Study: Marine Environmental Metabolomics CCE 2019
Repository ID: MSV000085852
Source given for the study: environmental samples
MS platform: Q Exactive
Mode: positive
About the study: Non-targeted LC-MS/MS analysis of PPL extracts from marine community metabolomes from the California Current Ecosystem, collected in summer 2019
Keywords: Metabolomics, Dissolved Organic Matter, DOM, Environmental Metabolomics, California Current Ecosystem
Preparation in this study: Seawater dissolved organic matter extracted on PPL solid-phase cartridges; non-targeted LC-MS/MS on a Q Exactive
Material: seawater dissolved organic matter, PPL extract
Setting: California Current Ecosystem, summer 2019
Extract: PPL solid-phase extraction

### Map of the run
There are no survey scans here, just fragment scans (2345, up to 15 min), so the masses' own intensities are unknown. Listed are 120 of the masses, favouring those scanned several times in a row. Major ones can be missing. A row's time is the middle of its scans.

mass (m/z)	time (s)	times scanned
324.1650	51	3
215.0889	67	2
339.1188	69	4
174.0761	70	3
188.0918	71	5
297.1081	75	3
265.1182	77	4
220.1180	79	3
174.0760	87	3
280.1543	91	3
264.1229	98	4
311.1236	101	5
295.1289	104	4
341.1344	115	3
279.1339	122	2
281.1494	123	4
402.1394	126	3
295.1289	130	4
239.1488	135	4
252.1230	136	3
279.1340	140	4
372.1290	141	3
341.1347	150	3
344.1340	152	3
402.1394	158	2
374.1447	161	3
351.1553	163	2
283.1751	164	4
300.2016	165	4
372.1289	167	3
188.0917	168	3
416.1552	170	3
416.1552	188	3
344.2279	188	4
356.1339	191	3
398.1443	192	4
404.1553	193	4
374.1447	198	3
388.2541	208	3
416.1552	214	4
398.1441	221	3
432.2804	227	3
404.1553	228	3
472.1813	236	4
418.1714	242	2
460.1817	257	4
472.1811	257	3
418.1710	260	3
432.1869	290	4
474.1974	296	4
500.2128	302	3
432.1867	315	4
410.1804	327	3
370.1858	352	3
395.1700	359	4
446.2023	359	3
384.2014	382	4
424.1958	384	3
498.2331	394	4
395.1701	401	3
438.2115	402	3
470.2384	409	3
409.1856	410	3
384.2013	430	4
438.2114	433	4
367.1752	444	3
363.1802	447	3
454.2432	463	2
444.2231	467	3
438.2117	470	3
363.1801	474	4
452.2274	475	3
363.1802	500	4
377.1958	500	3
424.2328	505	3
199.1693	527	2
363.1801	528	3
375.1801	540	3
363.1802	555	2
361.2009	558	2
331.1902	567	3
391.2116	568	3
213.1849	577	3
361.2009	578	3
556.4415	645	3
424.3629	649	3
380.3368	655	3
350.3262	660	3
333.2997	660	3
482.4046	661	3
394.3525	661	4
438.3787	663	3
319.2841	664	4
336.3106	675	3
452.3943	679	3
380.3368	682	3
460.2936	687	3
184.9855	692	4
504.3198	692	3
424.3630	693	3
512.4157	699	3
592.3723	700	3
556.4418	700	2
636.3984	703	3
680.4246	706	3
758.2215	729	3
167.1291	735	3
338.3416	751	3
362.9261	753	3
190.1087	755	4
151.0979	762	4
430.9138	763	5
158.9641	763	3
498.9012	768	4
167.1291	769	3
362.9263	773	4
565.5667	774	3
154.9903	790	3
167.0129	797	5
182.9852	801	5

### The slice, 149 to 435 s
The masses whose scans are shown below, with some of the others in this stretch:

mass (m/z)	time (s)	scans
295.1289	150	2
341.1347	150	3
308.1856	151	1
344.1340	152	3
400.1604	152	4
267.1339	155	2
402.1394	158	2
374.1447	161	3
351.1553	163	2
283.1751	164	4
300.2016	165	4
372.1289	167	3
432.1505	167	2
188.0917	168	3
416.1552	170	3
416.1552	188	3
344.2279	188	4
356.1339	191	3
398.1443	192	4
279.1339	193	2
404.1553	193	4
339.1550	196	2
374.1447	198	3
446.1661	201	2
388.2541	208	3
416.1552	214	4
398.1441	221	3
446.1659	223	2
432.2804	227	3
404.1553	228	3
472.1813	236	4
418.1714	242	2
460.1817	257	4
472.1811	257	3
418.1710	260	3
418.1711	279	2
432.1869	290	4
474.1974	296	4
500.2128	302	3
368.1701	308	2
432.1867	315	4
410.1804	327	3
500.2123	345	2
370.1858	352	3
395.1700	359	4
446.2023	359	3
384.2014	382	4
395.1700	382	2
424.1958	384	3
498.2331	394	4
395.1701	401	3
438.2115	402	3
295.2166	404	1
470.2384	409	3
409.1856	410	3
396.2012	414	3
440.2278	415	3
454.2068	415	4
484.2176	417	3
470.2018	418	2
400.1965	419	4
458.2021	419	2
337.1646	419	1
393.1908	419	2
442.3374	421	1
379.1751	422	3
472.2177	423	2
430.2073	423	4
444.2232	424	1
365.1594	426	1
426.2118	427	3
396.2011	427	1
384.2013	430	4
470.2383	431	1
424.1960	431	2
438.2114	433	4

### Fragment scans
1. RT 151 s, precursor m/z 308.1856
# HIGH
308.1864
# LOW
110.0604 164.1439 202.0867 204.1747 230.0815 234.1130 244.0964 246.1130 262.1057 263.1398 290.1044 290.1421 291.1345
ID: Best ion formula, uncertain: C17H26NO4+. A better scan would help confirm this.

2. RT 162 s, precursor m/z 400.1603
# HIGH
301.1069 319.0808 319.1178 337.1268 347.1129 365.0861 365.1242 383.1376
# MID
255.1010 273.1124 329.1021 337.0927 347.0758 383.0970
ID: C18H26NO9+; most likely C18H22O9 as [M+NH4]+. No structure assigned. A better scan would help confirm this. (p = 0.91).
Peak assignments: 365.1242 = C18H21O8+ loss of H2O + NH3 | 347.1129 = C18H19O7+ loss of 2 H2O + NH3 | 337.0927 = C16H17O8+ | 319.1178 = C17H19O6+ | 273.1124 = C16H17O4+

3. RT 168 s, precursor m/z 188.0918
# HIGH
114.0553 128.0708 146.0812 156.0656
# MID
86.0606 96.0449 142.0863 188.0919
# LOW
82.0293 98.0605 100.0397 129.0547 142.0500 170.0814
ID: C8H14NO4+; most likely C8H13NO4 as [M+H]+. No structure assigned. A better scan would help confirm this. (p = 0.83).
Peak assignments: 188.0919 = C8H14NO4+ precursor | 170.0814 = C8H12NO3+ loss of H2O | 156.0656 = C7H10NO3+ loss of CH4O | 146.0812 = C6H12NO3+ loss of C2H2O | 142.0863 = C7H12NO2+ loss of CH2O2 | 142.0500 = C6H8NO3+ loss of C2H6O | 128.0708 = C6H10NO2+ loss of C2H4O2 | 114.0553 = C5H8NO2+ loss of C3H6O2 | 100.0397 = C4H6NO2+ loss of C4H8O2 | 96.0449 = C5H6NO+ loss of C3H8O3 | 86.0606 = C4H8NO+ loss of C4H6O3 | 82.0293 = C4H4NO+ loss of C4H10O3
Ranked candidates for C8H13NO4 [M+H]+: methyl (2S,4R)-1-acetyl-4-hydroxypyrrolidine-2-carboxylate, COC(=O)C1CC(O)CN1C(C)=O 0.08 | methyl (Z)-2-acetamido-4-methoxybut-2-enoate, COCC=C(NC(C)=O)C(=O)OC 0.06 | not listed 0.86

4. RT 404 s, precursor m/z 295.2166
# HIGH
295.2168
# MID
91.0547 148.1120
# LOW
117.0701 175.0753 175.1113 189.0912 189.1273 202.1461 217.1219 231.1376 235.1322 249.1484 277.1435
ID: Ion formula C20H27N2+; adduct and structure open. A better scan would help confirm this.

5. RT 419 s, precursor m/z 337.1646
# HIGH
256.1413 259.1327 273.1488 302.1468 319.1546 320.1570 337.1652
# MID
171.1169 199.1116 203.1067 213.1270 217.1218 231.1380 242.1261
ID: C18H25O6+; most likely C18H24O6 as [M+H]+. No structure assigned. (p = 0.97).
Peak assignments: 337.1652 = C18H25O6+ precursor | 319.1546 = C18H23O5+ loss of H2O | 273.1488 = C17H21O3+ loss of CH2O2 + H2O | 231.1380 = C15H19O2+ loss of C3H6O4 | 203.1067 = C13H15O2+ loss of C5H10O4 | 199.1116 = C14H15O+ loss of C4H10O5 | 171.1169 = C13H15+ loss of C5H10O6

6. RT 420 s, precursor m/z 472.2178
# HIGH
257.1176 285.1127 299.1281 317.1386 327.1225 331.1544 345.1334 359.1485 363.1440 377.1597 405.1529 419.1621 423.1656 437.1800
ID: C22H34NO10+; most likely C22H30O10 as [M+NH4]+. No structure assigned.

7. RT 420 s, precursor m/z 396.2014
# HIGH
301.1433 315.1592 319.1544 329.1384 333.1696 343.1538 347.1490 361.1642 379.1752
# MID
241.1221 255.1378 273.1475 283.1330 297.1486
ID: C20H30NO7+; most likely C20H26O7 as [M+NH4]+. No structure assigned.

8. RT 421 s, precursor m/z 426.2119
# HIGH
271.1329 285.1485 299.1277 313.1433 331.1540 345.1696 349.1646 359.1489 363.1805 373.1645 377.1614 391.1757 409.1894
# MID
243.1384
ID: C21H32NO8+; most likely C21H28O8 as [M+NH4]+. No structure assigned.

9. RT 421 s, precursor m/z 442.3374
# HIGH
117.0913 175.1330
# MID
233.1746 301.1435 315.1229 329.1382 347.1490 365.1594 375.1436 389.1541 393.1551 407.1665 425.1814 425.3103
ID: [M+NH4]+ of C21H44O8; probably PPG (7), CC(O)COC(C)COC(C)COC(C)COC(C)COC(C)COC(C)CO or a near isomer.

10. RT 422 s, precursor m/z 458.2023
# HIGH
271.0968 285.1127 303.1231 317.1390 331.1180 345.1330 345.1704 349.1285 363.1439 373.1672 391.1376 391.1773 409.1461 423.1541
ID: C21H32NO10+; most likely C21H28O10 as [M+NH4]+. No structure assigned.

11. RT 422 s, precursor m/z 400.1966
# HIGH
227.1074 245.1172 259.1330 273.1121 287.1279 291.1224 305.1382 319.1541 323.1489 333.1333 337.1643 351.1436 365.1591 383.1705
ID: C19H30NO8+; most likely C19H26O8 as [M+NH4]+. No structure assigned.

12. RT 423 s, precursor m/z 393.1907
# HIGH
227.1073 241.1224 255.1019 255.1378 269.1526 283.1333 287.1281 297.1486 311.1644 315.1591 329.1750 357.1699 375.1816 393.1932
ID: C21H29O7+; most likely C21H28O7 as [M+H]+. No structure assigned. (p = 0.88).
Peak assignments: 393.1932 = C21H29O7+ precursor | 375.1816 = C21H27O6+ loss of H2O | 329.1750 = C20H25O4+ loss of CH2O2 + H2O | 311.1644 = C20H23O3+ | 287.1281 = C17H19O4+ loss of C4H10O3 | 283.1333 = C18H19O3+ | 241.1224 = C16H17O2+ loss of C5H12O5 | 227.1073 = C15H15O2+ loss of C6H14O5

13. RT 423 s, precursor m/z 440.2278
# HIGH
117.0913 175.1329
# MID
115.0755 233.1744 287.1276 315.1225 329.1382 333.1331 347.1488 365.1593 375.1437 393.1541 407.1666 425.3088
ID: Ion formula C22H34NO8+; adduct and structure open. A better scan would help confirm this.

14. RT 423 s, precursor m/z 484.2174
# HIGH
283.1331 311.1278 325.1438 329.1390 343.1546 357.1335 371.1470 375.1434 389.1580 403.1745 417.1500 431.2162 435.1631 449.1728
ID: Ion formula C23H34NO10+; adduct and structure open.

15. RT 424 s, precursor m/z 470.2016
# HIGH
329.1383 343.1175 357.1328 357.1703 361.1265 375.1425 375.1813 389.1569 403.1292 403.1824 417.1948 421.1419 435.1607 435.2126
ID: Ion formula C22H32NO10+; adduct and structure open. A better scan would help confirm this.

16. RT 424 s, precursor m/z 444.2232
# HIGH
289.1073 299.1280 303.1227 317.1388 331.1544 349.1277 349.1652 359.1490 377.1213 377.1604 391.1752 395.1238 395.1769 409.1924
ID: C21H34NO9+; most likely C21H30O9 as [M+NH4]+. No structure assigned.

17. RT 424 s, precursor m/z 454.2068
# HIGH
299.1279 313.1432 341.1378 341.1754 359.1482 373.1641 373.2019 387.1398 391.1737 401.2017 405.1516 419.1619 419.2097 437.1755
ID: Ion formula C22H32NO9+; adduct and structure open. A better scan would help confirm this.

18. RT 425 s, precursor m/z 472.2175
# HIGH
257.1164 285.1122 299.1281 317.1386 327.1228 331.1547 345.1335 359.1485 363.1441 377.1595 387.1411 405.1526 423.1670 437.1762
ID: Ion formula C22H34NO10+; adduct and structure open. This ion alone may not settle the call.

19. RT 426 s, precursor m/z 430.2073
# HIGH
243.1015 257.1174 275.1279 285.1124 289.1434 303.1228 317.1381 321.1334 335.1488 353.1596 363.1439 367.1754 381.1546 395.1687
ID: C20H32NO9+; most likely C20H28O9 as [M+NH4]+. No structure assigned.

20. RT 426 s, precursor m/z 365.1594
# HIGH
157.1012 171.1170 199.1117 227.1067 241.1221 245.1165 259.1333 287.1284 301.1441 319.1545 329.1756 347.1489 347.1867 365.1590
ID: C19H25O7+; most likely C19H24O7 as [M+H]+. No structure assigned. (p = 0.88).
Peak assignments: 365.1590 = C19H25O7+ precursor | 319.1545 = C18H23O5+ loss of CH2O2 | 301.1441 = C18H21O4+ loss of CH2O2 + H2O | 287.1284 = C17H19O4+ loss of C2H6O3 | 259.1333 = C16H19O3+ loss of C3H6O4 | 227.1067 = C15H15O2+ loss of C4H10O5 | 199.1117 = C14H15O+ loss of C5H10O6 | 171.1170 = C13H15+ loss of C6H10O7 | 157.1012 = C12H13+

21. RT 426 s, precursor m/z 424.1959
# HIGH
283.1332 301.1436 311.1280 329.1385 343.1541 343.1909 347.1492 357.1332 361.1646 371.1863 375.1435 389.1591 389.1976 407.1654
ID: Ion formula C21H30NO8+; adduct and structure open.

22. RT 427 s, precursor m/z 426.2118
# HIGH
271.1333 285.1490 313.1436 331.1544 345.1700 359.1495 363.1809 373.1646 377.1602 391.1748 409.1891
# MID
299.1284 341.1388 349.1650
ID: C21H32NO8+; most likely C21H28O8 as [M+NH4]+. No structure assigned. (p = 0.97).
Peak assignments: 377.1602 = C20H25O7+ | 363.1809 = C20H27O6+ loss of CH5NO2 | 359.1495 = C20H23O6+ | 349.1650 = C19H25O6+ loss of C2H7NO2 | 345.1700 = C20H25O5+ | 341.1388 = C20H21O5+ | 331.1544 = C19H23O5+ | 299.1284 = C18H19O4+ | 285.1490 = C18H21O3+

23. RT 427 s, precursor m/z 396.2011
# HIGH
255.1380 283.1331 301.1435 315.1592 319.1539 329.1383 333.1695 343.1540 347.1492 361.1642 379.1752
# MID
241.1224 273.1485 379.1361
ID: C20H30NO7+; most likely C20H26O7 as [M+NH4]+. No structure assigned.

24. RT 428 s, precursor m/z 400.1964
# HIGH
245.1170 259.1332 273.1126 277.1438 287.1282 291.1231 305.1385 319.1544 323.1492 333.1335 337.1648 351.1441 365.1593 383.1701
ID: C19H30NO8+; most likely C19H26O8 as [M+NH4]+. No structure assigned. (p = 0.98).
Peak assignments: 351.1441 = C18H23O7+ | 337.1648 = C18H25O6+ loss of CH5NO2 | 323.1492 = C17H23O6+ loss of C2H7NO2 | 319.1544 = C18H23O5+ | 305.1385 = C17H21O5+ | 291.1231 = C16H19O5+ | 287.1282 = C17H19O4+ | 277.1438 = C16H21O4+ loss of C3H9NO4 | 273.1126 = C16H17O4+ | 259.1332 = C16H19O3+

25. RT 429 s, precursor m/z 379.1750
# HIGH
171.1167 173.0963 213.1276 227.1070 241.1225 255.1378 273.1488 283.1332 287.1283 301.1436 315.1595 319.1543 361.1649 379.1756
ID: C20H27O7+; most likely C20H26O7 as [M+H]+. No structure assigned. (p = 0.86).
Peak assignments: 379.1756 = C20H27O7+ precursor | 361.1649 = C20H25O6+ loss of H2O | 319.1543 = C18H23O5+ loss of C2H4O2 | 315.1595 = C19H23O4+ loss of CH2O2 + H2O | 301.1436 = C18H21O4+ loss of C2H6O3 | 287.1283 = C17H19O4+ loss of C3H8O3 | 283.1332 = C18H19O3+ | 273.1488 = C17H21O3+ loss of C3H6O4 | 241.1225 = C16H17O2+ loss of C4H10O5 | 227.1070 = C15H15O2+ loss of C5H12O5 | 213.1276 = C15H17O+ loss of C5H10O6 | 173.0963 = C12H13O+ | 171.1167 = C13H15+

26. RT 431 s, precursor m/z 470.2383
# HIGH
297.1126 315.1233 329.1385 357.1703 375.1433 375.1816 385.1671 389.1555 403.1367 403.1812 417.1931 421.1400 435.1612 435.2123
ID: Best ion formula, uncertain: C23H36NO9+.

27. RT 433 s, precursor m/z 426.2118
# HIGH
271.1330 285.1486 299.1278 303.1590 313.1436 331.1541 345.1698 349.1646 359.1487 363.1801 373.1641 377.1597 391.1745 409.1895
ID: C21H32NO8+; most likely C21H28O8 as [M+NH4]+. No structure assigned.

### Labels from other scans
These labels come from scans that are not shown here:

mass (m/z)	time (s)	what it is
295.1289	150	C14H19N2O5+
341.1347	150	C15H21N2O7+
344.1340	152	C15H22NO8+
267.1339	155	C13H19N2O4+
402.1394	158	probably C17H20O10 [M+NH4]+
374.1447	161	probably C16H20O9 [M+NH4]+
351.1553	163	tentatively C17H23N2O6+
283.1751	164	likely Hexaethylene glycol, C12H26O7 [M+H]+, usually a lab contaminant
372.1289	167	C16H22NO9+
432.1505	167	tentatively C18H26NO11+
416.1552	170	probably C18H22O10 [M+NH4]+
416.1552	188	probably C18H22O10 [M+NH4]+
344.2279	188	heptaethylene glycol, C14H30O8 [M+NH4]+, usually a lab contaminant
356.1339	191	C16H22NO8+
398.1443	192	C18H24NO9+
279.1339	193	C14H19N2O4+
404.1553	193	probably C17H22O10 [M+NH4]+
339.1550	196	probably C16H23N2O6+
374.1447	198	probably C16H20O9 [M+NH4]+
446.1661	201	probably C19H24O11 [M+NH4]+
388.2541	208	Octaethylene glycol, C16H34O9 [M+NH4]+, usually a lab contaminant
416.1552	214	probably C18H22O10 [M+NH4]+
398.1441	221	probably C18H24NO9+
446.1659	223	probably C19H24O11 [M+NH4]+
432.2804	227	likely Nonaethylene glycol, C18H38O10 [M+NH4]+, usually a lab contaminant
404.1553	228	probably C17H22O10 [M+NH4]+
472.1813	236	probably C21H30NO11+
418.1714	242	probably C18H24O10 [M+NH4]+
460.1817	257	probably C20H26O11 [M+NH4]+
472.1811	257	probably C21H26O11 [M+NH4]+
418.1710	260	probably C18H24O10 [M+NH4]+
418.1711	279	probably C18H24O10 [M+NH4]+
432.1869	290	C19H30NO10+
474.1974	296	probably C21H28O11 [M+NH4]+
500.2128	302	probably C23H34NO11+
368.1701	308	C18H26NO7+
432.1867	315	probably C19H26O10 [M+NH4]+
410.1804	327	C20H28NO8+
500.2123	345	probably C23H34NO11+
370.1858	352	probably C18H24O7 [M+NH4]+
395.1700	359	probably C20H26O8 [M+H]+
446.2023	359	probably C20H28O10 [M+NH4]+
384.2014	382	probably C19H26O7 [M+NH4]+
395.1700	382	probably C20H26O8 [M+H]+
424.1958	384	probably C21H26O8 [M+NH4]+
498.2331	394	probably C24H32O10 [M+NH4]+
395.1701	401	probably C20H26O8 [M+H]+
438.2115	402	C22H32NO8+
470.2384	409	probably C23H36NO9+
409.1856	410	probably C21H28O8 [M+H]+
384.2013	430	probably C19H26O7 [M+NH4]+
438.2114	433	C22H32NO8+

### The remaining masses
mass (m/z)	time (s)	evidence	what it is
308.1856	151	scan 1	tentatively C17H26NO4+
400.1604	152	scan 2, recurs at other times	probably C18H22O9 [M+NH4]+ (perhaps background, or a peak's tail)
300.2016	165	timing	probably [M+NH4]+ of the molecule that gives 283.1751 (likely Hexaethylene glycol), usually a lab contaminant
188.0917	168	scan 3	probably C8H13NO4 [M+H]+
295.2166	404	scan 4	probably C20H27N2+
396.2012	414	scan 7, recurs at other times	probably C20H26O7 [M+NH4]+ (perhaps background, or a peak's tail)
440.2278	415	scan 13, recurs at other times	probably C22H34NO8+ (perhaps background, or a peak's tail)
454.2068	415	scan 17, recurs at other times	probably C22H32NO9+ (perhaps background, or a peak's tail)
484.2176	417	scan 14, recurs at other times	probably C23H34NO10+ (perhaps background, or a peak's tail)
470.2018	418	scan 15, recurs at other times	probably C22H32NO10+ (perhaps background, or a peak's tail)
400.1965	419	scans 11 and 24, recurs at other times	probably C19H26O8 [M+NH4]+ (perhaps background, or a peak's tail)
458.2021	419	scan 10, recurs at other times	probably C21H28O10 [M+NH4]+ (perhaps background, or a peak's tail)
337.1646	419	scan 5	probably C18H24O6 [M+H]+
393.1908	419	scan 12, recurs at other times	probably C21H28O7 [M+H]+ (perhaps background, or a peak's tail)
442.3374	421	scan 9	likely PPG (7) or an isomer, C21H44O8 [M+NH4]+, usually a lab contaminant
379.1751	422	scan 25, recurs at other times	probably C20H26O7 [M+H]+ (perhaps background, or a peak's tail)
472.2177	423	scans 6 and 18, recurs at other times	probably C22H30O10 [M+NH4]+ (perhaps background, or a peak's tail)
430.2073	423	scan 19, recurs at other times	probably C20H28O9 [M+NH4]+ (perhaps background, or a peak's tail)
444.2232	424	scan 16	probably C21H30O9 [M+NH4]+
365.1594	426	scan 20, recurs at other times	probably C19H24O7 [M+H]+ (perhaps background, or a peak's tail)
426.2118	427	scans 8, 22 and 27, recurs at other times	probably C21H28O8 [M+NH4]+ (perhaps background, or a peak's tail)
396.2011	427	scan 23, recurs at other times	probably C20H26O7 [M+NH4]+ (perhaps background, or a peak's tail)
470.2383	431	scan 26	tentatively C23H36NO9+
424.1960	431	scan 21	probably C21H30NO8+

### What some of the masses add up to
- At 164 s, 2 masses probably come from one molecule, likely Hexaethylene glycol (C12H26O7), usually a lab contaminant: 283.1751 [M+H]+ and 300.2016 [M+NH4]+.